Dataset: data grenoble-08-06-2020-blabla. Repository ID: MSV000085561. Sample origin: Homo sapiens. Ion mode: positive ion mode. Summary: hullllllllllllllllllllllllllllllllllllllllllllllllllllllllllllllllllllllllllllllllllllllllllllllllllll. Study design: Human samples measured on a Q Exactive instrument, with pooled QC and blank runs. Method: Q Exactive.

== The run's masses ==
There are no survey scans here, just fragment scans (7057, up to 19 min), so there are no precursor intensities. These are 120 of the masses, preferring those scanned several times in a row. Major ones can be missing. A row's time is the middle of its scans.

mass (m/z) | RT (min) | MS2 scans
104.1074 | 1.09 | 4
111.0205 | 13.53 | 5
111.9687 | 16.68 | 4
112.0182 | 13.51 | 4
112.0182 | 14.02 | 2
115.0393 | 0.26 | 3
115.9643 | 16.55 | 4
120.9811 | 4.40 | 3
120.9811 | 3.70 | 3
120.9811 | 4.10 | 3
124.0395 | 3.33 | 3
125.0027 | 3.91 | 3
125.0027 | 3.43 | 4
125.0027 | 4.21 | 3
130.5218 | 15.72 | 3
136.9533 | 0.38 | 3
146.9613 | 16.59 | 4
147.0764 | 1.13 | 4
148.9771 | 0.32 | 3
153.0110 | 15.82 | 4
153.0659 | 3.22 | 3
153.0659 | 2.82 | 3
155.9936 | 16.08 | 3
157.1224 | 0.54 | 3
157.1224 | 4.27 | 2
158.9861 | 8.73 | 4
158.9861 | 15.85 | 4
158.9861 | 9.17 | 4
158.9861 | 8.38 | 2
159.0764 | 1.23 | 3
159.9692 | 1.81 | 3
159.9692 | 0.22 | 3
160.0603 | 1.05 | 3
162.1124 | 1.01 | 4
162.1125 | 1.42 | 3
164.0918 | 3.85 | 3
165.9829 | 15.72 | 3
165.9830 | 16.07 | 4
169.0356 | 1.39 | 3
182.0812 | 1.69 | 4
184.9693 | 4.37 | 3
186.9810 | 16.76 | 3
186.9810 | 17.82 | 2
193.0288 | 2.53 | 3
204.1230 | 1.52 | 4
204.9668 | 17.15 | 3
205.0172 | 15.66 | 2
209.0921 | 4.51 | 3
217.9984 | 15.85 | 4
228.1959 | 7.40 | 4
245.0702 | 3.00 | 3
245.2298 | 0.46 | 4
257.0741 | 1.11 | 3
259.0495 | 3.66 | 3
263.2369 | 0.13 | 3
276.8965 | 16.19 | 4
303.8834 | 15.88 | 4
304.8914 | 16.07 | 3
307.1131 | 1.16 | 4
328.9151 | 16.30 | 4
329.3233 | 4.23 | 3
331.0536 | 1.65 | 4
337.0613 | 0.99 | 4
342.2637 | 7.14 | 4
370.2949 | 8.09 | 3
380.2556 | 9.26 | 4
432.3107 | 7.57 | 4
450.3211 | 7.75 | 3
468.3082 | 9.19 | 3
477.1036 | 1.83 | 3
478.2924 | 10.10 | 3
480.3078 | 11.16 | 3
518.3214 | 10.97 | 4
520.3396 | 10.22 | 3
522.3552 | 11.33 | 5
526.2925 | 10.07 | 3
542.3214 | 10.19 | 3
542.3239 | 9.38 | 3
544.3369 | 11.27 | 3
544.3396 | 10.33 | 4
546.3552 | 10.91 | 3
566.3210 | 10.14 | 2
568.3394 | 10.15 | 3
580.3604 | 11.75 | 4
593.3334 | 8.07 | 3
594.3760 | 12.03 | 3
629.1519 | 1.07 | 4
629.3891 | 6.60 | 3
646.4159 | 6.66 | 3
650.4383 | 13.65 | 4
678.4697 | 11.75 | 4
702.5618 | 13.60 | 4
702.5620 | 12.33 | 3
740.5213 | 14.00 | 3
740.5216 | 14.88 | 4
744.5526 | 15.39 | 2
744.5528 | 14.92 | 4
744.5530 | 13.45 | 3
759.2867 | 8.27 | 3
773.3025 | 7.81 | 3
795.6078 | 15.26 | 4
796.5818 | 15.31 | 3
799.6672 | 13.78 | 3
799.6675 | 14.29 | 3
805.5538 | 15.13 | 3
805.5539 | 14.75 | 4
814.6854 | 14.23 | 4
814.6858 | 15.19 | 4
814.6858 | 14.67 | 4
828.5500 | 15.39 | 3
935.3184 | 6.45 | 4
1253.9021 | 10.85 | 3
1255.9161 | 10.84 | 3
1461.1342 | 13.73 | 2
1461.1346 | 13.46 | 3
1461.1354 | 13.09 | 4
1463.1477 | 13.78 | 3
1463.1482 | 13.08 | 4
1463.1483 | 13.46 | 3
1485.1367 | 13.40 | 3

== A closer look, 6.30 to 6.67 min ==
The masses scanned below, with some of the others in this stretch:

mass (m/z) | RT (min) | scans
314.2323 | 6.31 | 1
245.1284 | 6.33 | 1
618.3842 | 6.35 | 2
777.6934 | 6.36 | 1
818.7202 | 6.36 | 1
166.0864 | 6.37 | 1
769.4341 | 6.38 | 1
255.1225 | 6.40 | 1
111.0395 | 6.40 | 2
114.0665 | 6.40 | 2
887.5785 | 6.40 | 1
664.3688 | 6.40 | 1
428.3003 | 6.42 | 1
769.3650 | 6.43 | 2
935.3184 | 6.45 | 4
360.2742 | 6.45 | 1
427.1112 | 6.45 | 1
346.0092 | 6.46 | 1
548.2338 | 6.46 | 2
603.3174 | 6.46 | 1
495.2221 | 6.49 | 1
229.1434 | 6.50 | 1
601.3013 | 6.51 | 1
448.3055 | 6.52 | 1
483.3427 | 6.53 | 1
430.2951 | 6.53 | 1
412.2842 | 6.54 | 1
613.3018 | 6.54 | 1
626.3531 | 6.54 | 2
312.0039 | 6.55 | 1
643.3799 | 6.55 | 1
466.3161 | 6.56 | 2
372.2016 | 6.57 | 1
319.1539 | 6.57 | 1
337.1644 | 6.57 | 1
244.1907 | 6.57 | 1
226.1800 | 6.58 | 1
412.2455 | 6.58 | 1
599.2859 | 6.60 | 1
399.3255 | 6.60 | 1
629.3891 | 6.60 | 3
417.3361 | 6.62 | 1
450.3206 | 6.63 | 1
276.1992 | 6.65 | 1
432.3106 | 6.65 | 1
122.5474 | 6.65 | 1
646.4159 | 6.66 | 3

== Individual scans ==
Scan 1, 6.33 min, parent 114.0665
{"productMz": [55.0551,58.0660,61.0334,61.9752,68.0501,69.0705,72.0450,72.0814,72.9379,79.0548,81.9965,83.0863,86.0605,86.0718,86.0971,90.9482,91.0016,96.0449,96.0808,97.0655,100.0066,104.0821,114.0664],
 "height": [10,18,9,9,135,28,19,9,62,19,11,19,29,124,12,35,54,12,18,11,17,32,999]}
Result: Composition C4H8N3O+; not identified further. A better scan would help confirm this.

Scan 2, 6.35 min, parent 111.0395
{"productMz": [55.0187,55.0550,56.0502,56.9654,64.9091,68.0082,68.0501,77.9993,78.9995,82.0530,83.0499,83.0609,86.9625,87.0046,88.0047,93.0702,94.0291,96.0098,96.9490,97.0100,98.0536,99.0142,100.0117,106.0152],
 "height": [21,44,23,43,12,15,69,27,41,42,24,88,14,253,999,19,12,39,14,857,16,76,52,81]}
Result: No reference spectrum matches. No formula scored well.

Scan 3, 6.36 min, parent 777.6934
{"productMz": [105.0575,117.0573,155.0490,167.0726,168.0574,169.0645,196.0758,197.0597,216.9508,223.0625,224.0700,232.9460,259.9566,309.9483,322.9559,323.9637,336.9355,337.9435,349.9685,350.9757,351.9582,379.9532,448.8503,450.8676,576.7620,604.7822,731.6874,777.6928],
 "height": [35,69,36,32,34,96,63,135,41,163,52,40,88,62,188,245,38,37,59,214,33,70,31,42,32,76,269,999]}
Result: Composition C47H94NaO6+; not identified further.

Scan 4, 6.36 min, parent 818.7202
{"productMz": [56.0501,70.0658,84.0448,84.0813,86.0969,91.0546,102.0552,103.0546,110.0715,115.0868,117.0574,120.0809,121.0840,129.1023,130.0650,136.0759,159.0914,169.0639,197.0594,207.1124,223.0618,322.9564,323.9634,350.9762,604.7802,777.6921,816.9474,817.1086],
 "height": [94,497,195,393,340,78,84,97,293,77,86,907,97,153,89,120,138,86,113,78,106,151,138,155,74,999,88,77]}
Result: Composition C49H97NNaO6+; not identified further. Another ion of the same compound would help confirm this. Estimated probability 0.97.
Peak assignments: 136.0759 C8H10NO+; 130.0650 C9H8N+; 120.0809 C8H10N+; 103.0546 C8H7+; 102.0552 C4H8NO2+; 91.0546 C7H7+; 86.0969 C5H12N+; 84.0813 C5H10N+; 84.0448 C4H6NO+; 70.0658 C4H8N+; 56.0501 C3H6N+

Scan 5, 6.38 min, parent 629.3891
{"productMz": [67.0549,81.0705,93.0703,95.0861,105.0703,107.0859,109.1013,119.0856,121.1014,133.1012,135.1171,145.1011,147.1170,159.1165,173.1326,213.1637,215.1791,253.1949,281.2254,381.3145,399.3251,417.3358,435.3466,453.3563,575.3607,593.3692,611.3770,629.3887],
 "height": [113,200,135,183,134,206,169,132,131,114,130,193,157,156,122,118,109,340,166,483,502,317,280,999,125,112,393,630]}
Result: Likely formula C33H56O11 ([M+H]+, ion C33H57O11+).

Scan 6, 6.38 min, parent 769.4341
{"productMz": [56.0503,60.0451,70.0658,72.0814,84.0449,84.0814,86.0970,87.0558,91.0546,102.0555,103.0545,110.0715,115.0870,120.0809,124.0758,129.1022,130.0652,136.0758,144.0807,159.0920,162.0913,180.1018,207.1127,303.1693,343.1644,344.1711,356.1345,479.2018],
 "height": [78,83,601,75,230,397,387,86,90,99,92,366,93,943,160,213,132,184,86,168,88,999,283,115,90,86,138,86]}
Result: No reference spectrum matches. No formula scored well. Fragments with one fitting formula: 159.0920 C10H11N2+, 144.0807 C10H10N+, 136.0758 C8H10NO+, 130.0652 C9H8N+, 129.1022 C6H13N2O+, 124.0758 C7H10NO+, 120.0809 C8H10N+, 115.0870 C5H11N2O+, 110.0715 C5H8N3+, 103.0545 C8H7+, 102.0555 C4H8NO2+, 91.0546 C7H7+, 87.0558 C3H7N2O+, 86.0970 C5H12N+, 84.0814 C5H10N+, 84.0449 C4H6NO+, 72.0814 C4H10N+, 70.0658 C4H8N+, 60.0451 C2H6NO+.

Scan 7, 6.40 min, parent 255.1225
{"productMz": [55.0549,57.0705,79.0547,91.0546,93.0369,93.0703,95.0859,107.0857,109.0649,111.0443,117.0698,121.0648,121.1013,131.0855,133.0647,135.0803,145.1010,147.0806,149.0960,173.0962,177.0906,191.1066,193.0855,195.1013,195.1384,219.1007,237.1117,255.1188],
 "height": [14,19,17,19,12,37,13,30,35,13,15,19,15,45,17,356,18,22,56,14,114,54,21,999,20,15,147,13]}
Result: Tentatively 3,4-dimethyl-5-carboxyethyl-2-furanbutanoic acid, Cc1c(CCCC(=O)O)oc(CCC(=O)O)c1C or a related isomer (C13H18O5, [M+H]+). Estimated probability 0.51.
Ranked candidates for C13H18O5 [M+H]+: 3,4-dimethyl-5-carboxyethyl-2-furanbutanoic acid, Cc1c(CCCC(=O)O)oc(CCC(=O)O)c1C 0.33; 4-methyl-5-carboxyethyl-2-furanpentanoic acid, Cc1cc(CCCCC(=O)O)oc1CCC(=O)O 0.19; none of these 0.48
Peak assignments: 195.1013 C11H15O3+ loss of C2H4O2; 191.1066 C12H15O2+ loss of CH2O2 + H2O; 177.0906 C11H13O2+ loss of C2H6O3; 149.0960 C10H13O+; 135.0803 C9H11O+; 131.0855 C10H11+

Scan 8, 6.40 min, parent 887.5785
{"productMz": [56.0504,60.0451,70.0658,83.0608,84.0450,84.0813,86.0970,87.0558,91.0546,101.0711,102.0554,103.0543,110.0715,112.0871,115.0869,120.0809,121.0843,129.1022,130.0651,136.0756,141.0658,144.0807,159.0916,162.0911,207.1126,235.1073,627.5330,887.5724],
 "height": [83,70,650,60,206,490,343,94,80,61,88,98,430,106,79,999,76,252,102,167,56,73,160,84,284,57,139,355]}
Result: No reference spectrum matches. No formula scored well. Fragments with one fitting formula: 141.0658 C6H9N2O2+, 136.0756 C8H10NO+, 130.0651 C9H8N+, 129.1022 C6H13N2O+, 120.0809 C8H10N+, 115.0869 C5H11N2O+, 112.0871 C5H10N3+, 110.0715 C5H8N3+, 103.0543 C8H7+, 102.0554 C4H8NO2+, 101.0711 C4H9N2O+, 91.0546 C7H7+, 87.0558 C3H7N2O+, 86.0970 C5H12N+, 84.0813 C5H10N+, 84.0450 C4H6NO+, 83.0608 C4H7N2+, 70.0658 C4H8N+, 60.0451 C2H6NO+.

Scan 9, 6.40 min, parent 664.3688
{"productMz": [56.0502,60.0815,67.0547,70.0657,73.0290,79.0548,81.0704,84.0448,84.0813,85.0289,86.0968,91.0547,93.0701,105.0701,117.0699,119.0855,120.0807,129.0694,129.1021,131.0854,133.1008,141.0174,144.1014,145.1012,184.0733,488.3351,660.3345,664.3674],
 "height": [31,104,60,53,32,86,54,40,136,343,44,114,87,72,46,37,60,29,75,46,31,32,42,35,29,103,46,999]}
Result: Likely formula C35H53NO11 ([M+H]+, ion C35H54NO11+). A better scan would help confirm this. Estimated probability 0.77.
Peak assignments: 664.3674 C35H54NO11+ precursor; 145.1012 C11H13+; 144.1014 C7H14NO2+; 133.1008 C10H13+; 131.0854 C10H11+; 129.0694 C10H9+; 120.0807 C8H10N+; 119.0855 C9H11+; 117.0699 C9H9+; 105.0701 C8H9+; 93.0701 C7H9+; 91.0547 C7H7+; 86.0968 C5H12N+; 85.0289 C4H5O2+; 84.0813 C5H10N+; 84.0448 C4H6NO+; 81.0704 C6H9+; 79.0548 C6H7+; 73.0290 C3H5O2+; 70.0657 C4H8N+; 67.0547 C5H7+; 60.0815 C3H10N+; 56.0502 C3H6N+

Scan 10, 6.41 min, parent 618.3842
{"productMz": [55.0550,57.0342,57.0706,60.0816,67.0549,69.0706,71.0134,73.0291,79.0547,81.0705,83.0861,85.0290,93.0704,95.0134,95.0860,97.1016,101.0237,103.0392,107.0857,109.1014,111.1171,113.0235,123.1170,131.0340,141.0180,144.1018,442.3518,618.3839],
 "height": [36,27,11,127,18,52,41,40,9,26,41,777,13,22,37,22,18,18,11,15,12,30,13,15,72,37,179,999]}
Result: Likely formula C31H55NO11 ([M+H]+, ion C31H56NO11+). Estimated probability 0.84. Class: Fatty Acyls.
Peak assignments: 618.3839 C31H56NO11+ precursor; 144.1018 C7H14NO2+; 141.0180 C6H5O4+; 95.0860 C7H11+; 85.0290 C4H5O2+; 83.0861 C6H11+; 73.0291 C3H5O2+; 71.0134 C3H3O2+; 69.0706 C5H9+; 60.0816 C3H10N+; 55.0550 C4H7+

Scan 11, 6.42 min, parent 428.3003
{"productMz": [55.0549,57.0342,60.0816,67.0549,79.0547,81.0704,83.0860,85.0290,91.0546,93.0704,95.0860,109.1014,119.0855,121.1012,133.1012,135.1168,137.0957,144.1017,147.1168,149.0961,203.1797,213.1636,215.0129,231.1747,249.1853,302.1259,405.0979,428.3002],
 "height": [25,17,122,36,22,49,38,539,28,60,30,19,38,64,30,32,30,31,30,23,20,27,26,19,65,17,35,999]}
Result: [M+H]+ of CAR 16:2;O2, C23H41NO6 (rule-based lipid annotation). Only the carbons, unsaturation and extra oxygens of the chain are known.
Peak assignments: 428.3002 C23H42NO6+ precursor; 249.1853 C16H25O2+; 213.1636 C16H21+; 149.0961 C10H13O+; 147.1168 C11H15+; 144.1017 C7H14NO2+; 137.0957 C9H13O+; 135.1168 C10H15+; 133.1012 C10H13+; 121.1012 C9H13+; 119.0855 C9H11+; 95.0860 C7H11+; 93.0704 C7H9+; 91.0546 C7H7+; 85.0290 C4H5O2+; 83.0860 C6H11+; 81.0704 C6H9+; 79.0547 C6H7+; 67.0549 C5H7+; 60.0816 C3H10N+; 55.0549 C4H7+

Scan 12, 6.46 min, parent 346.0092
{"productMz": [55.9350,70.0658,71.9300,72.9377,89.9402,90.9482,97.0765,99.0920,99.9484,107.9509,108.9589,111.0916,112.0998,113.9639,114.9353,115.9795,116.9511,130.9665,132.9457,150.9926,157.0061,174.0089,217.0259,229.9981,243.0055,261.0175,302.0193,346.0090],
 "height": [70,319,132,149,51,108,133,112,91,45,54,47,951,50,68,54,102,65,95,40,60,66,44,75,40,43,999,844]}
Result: Probably not a sample metabolite as such: iron adduct ion, FeC10H14N2O8+. Estimated probability 0.67.

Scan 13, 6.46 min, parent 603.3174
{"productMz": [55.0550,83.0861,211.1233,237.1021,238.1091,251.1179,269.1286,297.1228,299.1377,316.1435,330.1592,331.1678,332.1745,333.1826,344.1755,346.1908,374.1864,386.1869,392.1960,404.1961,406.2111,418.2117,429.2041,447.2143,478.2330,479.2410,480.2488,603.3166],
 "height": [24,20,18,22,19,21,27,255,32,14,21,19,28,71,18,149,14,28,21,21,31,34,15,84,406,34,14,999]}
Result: Tentative composition C29H48NO12+. The selected precursor is its M+1 isotope peak.

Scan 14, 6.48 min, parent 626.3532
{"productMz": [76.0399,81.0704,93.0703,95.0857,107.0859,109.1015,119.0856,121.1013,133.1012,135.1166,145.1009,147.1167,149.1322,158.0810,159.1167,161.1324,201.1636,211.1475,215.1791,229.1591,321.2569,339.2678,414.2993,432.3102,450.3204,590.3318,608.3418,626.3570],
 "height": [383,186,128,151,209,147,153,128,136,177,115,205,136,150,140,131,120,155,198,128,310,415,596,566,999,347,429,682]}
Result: Tentatively Glycochenodeoxycholic acid 3-glucuronide, CC(CCC(=O)NCC(=O)O)C1CCC2C3C(O)CC4CC(OC5OC(C(=O)O)C(O)C(O)C5O)CCC4(C)C3CCC12C or a related isomer (C32H51NO11, [M+H]+). Estimated probability 0.52. Class: Steroids and steroid derivatives.
Ranked candidates for C32H51NO11 [M+H]+: Glycochenodeoxycholic acid 3-glucuronide, CC(CCC(=O)NCC(=O)O)C1CCC2C3C(O)CC4CC(OC5OC(C(=O)O)C(O)C(O)C5O)CCC4(C)C3CCC12C 0.30; CC(CCC(=O)NCC(=O)O)C1CCC2C3CCC4CC(OC5OC(C(=O)O)C(O)C(O)C5O)CCC4(C)C3CC(O)C12C (in silico) 0.04; none of these 0.66
Peak assignments: 626.3570 C32H52NO11+ precursor; 229.1591 C16H21O+; 201.1636 C15H21+; 161.1324 C12H17+; 159.1167 C12H15+; 158.0810 C7H12NO3+; 149.1322 C11H17+; 147.1167 C11H15+; 145.1009 C11H13+; 135.1166 C10H15+; 133.1012 C10H13+; 121.1013 C9H13+; 119.0856 C9H11+; 109.1015 C8H13+; 107.0859 C8H11+; 95.0857 C7H11+; 93.0703 C7H9+; 81.0704 C6H9+; 76.0399 C2H6NO2+

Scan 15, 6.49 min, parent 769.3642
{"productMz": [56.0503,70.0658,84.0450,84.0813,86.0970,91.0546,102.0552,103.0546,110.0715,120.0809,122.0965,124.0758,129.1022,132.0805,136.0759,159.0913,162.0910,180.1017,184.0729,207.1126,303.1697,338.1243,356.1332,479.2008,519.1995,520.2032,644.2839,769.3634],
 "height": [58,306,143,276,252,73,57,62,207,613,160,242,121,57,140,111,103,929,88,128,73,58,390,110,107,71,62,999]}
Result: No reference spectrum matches. No formula scored well. Fragments with one fitting formula: 136.0759 C8H10NO+, 129.1022 C6H13N2O+, 124.0758 C7H10NO+, 122.0965 C8H12N+, 120.0809 C8H10N+, 110.0715 C5H8N3+, 103.0546 C8H7+, 102.0552 C4H8NO2+, 91.0546 C7H7+, 86.0970 C5H12N+, 84.0813 C5H10N+, 84.0450 C4H6NO+, 70.0658 C4H8N+.

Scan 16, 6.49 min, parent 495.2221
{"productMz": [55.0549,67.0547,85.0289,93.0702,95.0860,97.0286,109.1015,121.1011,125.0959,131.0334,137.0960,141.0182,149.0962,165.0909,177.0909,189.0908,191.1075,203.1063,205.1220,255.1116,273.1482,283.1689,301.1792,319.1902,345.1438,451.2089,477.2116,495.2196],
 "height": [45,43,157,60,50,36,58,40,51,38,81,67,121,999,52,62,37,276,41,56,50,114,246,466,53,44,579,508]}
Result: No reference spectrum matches. Ranked ion formulas (unconfirmed): C24H30F3N4O4+ 0.09. Fragments with one fitting formula: 149.0962 C10H13O+, 137.0960 C9H13O+, 109.1015 C8H13+, 95.0860 C7H11+, 93.0702 C7H9+, 85.0289 C4H5O2+.

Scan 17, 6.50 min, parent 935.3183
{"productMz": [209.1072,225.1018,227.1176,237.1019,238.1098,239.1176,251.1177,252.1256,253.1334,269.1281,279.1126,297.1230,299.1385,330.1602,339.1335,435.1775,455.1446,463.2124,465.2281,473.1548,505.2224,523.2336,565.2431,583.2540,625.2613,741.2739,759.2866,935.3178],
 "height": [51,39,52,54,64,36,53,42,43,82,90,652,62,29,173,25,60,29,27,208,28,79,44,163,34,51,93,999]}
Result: Likely formula C45H50N4O18 ([M+H]+, ion C45H51N4O18+).

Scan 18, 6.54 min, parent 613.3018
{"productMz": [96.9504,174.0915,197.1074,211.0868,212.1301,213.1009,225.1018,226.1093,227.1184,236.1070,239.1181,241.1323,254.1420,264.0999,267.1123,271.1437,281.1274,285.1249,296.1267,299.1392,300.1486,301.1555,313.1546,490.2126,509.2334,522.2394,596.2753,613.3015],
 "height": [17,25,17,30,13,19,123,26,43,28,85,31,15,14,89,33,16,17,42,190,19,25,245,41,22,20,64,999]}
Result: Likely formula C35H40N4O6 ([M+H]+, ion C35H41N4O6+).

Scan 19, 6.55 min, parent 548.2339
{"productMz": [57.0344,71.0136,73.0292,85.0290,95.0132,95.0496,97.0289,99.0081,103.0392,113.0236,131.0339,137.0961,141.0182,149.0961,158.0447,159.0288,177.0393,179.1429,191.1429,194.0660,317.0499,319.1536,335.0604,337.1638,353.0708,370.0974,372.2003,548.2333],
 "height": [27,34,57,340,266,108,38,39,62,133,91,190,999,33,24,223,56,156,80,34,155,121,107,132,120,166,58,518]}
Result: Likely formula C24H34O13 ([M+NH4]+, ion C24H38NO13+). Estimated probability 0.97. Class: Organooxygen compounds.
Peak assignments: 548.2333 C24H38NO13+ precursor; 191.1429 C13H19O+; 179.1429 C12H19O+; 177.0393 C6H9O6+; 159.0288 C6H7O5+; 141.0182 C6H5O4+; 137.0961 C9H13O+; 131.0339 C5H7O4+; 113.0236 C5H5O3+; 103.0392 C4H7O3+; 95.0496 C6H7O+; 95.0132 C5H3O2+; 85.0290 C4H5O2+; 73.0292 C3H5O2+

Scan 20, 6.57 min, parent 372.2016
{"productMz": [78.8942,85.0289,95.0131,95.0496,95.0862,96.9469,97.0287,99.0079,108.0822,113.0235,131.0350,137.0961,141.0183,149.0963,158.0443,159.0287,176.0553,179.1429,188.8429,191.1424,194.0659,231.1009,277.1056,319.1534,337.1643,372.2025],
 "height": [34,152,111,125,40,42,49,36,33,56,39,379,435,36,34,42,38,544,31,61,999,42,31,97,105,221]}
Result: Composition C18H30NO7+; not identified further. Estimated probability 0.99.
Peak assignments: 372.2025 C18H30NO7+ precursor; 194.0659 C6H12NO6+; 179.1429 C12H19O+; 159.0287 C6H7O5+; 141.0183 C6H5O4+; 137.0961 C9H13O+; 113.0235 C5H5O3+; 97.0287 C5H5O2+; 95.0496 C6H7O+; 95.0131 C5H3O2+; 85.0289 C4H5O2+

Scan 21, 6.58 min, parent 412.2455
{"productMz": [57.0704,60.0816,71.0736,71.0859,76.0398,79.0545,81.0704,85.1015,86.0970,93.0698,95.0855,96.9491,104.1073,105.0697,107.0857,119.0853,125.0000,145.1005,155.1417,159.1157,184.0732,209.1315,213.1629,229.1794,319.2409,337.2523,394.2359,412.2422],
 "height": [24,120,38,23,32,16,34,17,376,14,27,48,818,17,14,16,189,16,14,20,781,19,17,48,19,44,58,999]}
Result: LPC 10:0, C18H38NO7P, [M+H]+; lysophosphatidylcholine by its class-specific fragments.
Peak assignments: 394.2359 C18H37NO6P+ loss of H2O; 337.2523 C17H38O4P+ loss of CHNO3; 184.0732 C5H15NO4P+; 125.0000 C2H6O4P+; 104.1073 C5H14NO+; 86.0970 C5H12N+; 81.0704 C6H9+; 60.0816 C3H10N+

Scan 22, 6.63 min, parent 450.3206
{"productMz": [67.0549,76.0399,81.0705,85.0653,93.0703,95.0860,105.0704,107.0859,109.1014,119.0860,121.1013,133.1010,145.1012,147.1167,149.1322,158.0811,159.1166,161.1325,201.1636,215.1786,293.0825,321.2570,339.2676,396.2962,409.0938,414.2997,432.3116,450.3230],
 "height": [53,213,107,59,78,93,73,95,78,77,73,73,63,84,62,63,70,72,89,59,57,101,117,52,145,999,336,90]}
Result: Neutral formula C26H43NO5 ([M+H]+); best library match Glycoursodeoxycholic acid, SMILES CC(CCC(=O)NCC(=O)O)C1CCC2C3C(O)CC4CC(O)CCC4(C)C3CCC12C. Ambiguous: glycodeoxycholic acid (CC(CCC(=O)NCC(=O)O)C1CCC2C3CCC4CC(O)CCC4(C)C3CC(O)C12C) fits too. Compound class: Lipids and lipid-like molecules / Steroids and steroid derivatives.
Peak assignments: 450.3230 C26H44NO5+ precursor; 432.3116 C26H42NO4+ loss of H2O; 201.1636 C15H21+; 161.1325 C12H17+; 159.1166 C12H15+; 158.0811 C7H12NO3+; 149.1322 C11H17+; 147.1167 C11H15+; 145.1012 C11H13+; 133.1010 C10H13+; 121.1013 C9H13+; 119.0860 C9H11+; 109.1014 C8H13+; 107.0859 C8H11+; 105.0704 C8H9+; 95.0860 C7H11+; 93.0703 C7H9+; 85.0653 C5H9O+; 81.0705 C6H9+; 76.0399 C2H6NO2+; 67.0549 C5H7+

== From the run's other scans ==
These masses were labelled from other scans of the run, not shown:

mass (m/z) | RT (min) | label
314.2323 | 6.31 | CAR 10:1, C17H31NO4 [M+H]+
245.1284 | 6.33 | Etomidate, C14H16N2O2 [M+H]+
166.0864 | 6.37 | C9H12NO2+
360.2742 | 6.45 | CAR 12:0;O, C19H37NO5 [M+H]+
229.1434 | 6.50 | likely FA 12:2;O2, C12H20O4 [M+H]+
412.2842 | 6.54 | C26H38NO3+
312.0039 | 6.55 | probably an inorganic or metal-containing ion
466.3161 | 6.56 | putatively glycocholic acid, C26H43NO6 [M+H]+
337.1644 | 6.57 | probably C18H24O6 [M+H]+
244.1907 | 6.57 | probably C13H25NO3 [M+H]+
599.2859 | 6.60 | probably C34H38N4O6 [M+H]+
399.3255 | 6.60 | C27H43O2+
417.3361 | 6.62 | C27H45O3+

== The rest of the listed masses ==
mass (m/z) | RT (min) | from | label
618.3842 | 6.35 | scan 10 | probably C31H55NO11 [M+H]+
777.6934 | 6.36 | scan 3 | probably C47H94NaO6+
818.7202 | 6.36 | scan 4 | probably C49H97NNaO6+
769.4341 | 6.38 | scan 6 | unknown
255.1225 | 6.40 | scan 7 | tentatively 3,4-dimethyl-5-carboxyethyl-2-furanbutanoic acid or an isomer, C13H18O5 [M+H]+
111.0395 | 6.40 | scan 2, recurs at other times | unknown (perhaps background, or a peak's tail)
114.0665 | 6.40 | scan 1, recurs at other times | probably C4H8N3O+ (perhaps background, or a peak's tail)
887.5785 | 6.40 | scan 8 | unknown
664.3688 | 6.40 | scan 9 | probably C35H53NO11 [M+H]+
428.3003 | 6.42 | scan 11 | CAR 16:2;O2, C23H41NO6 [M+H]+
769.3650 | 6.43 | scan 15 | unknown
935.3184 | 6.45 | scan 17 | probably C45H50N4O18 [M+H]+
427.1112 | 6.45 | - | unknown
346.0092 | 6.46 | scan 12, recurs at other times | probably an iron adduct ion (perhaps background, or a peak's tail)
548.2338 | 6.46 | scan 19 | probably C24H34O13 [M+NH4]+
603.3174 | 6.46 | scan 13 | perhaps an isotope peak of C29H48NO12+
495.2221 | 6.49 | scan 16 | unknown
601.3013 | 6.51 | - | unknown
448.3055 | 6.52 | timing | probably [M+H-H2O]+ of the molecule that gives 466.3161 (putatively glycocholic acid)
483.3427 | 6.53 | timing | probably [M+NH4]+ of the molecule that gives 466.3161 (putatively glycocholic acid)
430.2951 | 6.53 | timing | probably [M+H-2H2O]+ of the molecule that gives 466.3161 (putatively glycocholic acid)
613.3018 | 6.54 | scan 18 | probably C35H40N4O6 [M+H]+
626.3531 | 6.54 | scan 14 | tentatively Glycochenodeoxycholic acid 3-glucuronide or an isomer, C32H51NO11 [M+H]+
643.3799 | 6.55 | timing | probably [M+NH4]+ of the molecule that gives 626.3531 (tentatively Glycochenodeoxycholic acid 3-glucuronide or an isomer)
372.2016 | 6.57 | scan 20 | C18H30NO7+
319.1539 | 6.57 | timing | probably [M+H-H2O]+ of the molecule that gives 337.1644 (C18H24O6)
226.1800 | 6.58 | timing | probably [M+H-H2O]+ of the molecule that gives 244.1907 (C13H25NO3)
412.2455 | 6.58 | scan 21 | LPC 10:0, C18H38NO7P [M+H]+
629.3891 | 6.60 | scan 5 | probably C33H56O11 [M+H]+
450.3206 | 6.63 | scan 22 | putatively Glycoursodeoxycholic acid or an isomer, C26H43NO5 [M+H]+
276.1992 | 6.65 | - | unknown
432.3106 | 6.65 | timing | probably [M+H-H2O]+ of the molecule that gives 450.3206 (putatively Glycoursodeoxycholic acid or an isomer)
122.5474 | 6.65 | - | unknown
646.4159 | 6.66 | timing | probably [M+NH4]+ of the molecule that gives 629.3891 (C33H56O11)

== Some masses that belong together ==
- At 6.54 min, 2 masses probably come from one molecule, tentatively Glycochenodeoxycholic acid 3-glucuronide or an isomer (C32H51NO11): 626.3531 [M+H]+ and 643.3799 [M+NH4]+.
- At 6.56 min, 4 masses probably come from one molecule, putatively glycocholic acid (C26H43NO6): 466.3161 [M+H]+, 483.3427 [M+NH4]+, 448.3055 [M+H-H2O]+ and 430.2951 [M+H-2H2O]+.
- At 6.57 min, 2 masses probably come from one molecule, C18H24O6: 337.1644 [M+H]+ and 319.1539 [M+H-H2O]+.
- At 6.57 min, 2 masses probably come from one molecule, C13H25NO3: 244.1907 [M+H]+ and 226.1800 [M+H-H2O]+.
- At 6.60 min, 2 masses probably come from one molecule, C33H56O11: 629.3891 [M+H]+ and 646.4159 [M+NH4]+.
- At 6.63 min, 2 masses probably come from one molecule, putatively Glycoursodeoxycholic acid or an isomer (C26H43NO5): 450.3206 [M+H]+ and 432.3106 [M+H-H2O]+.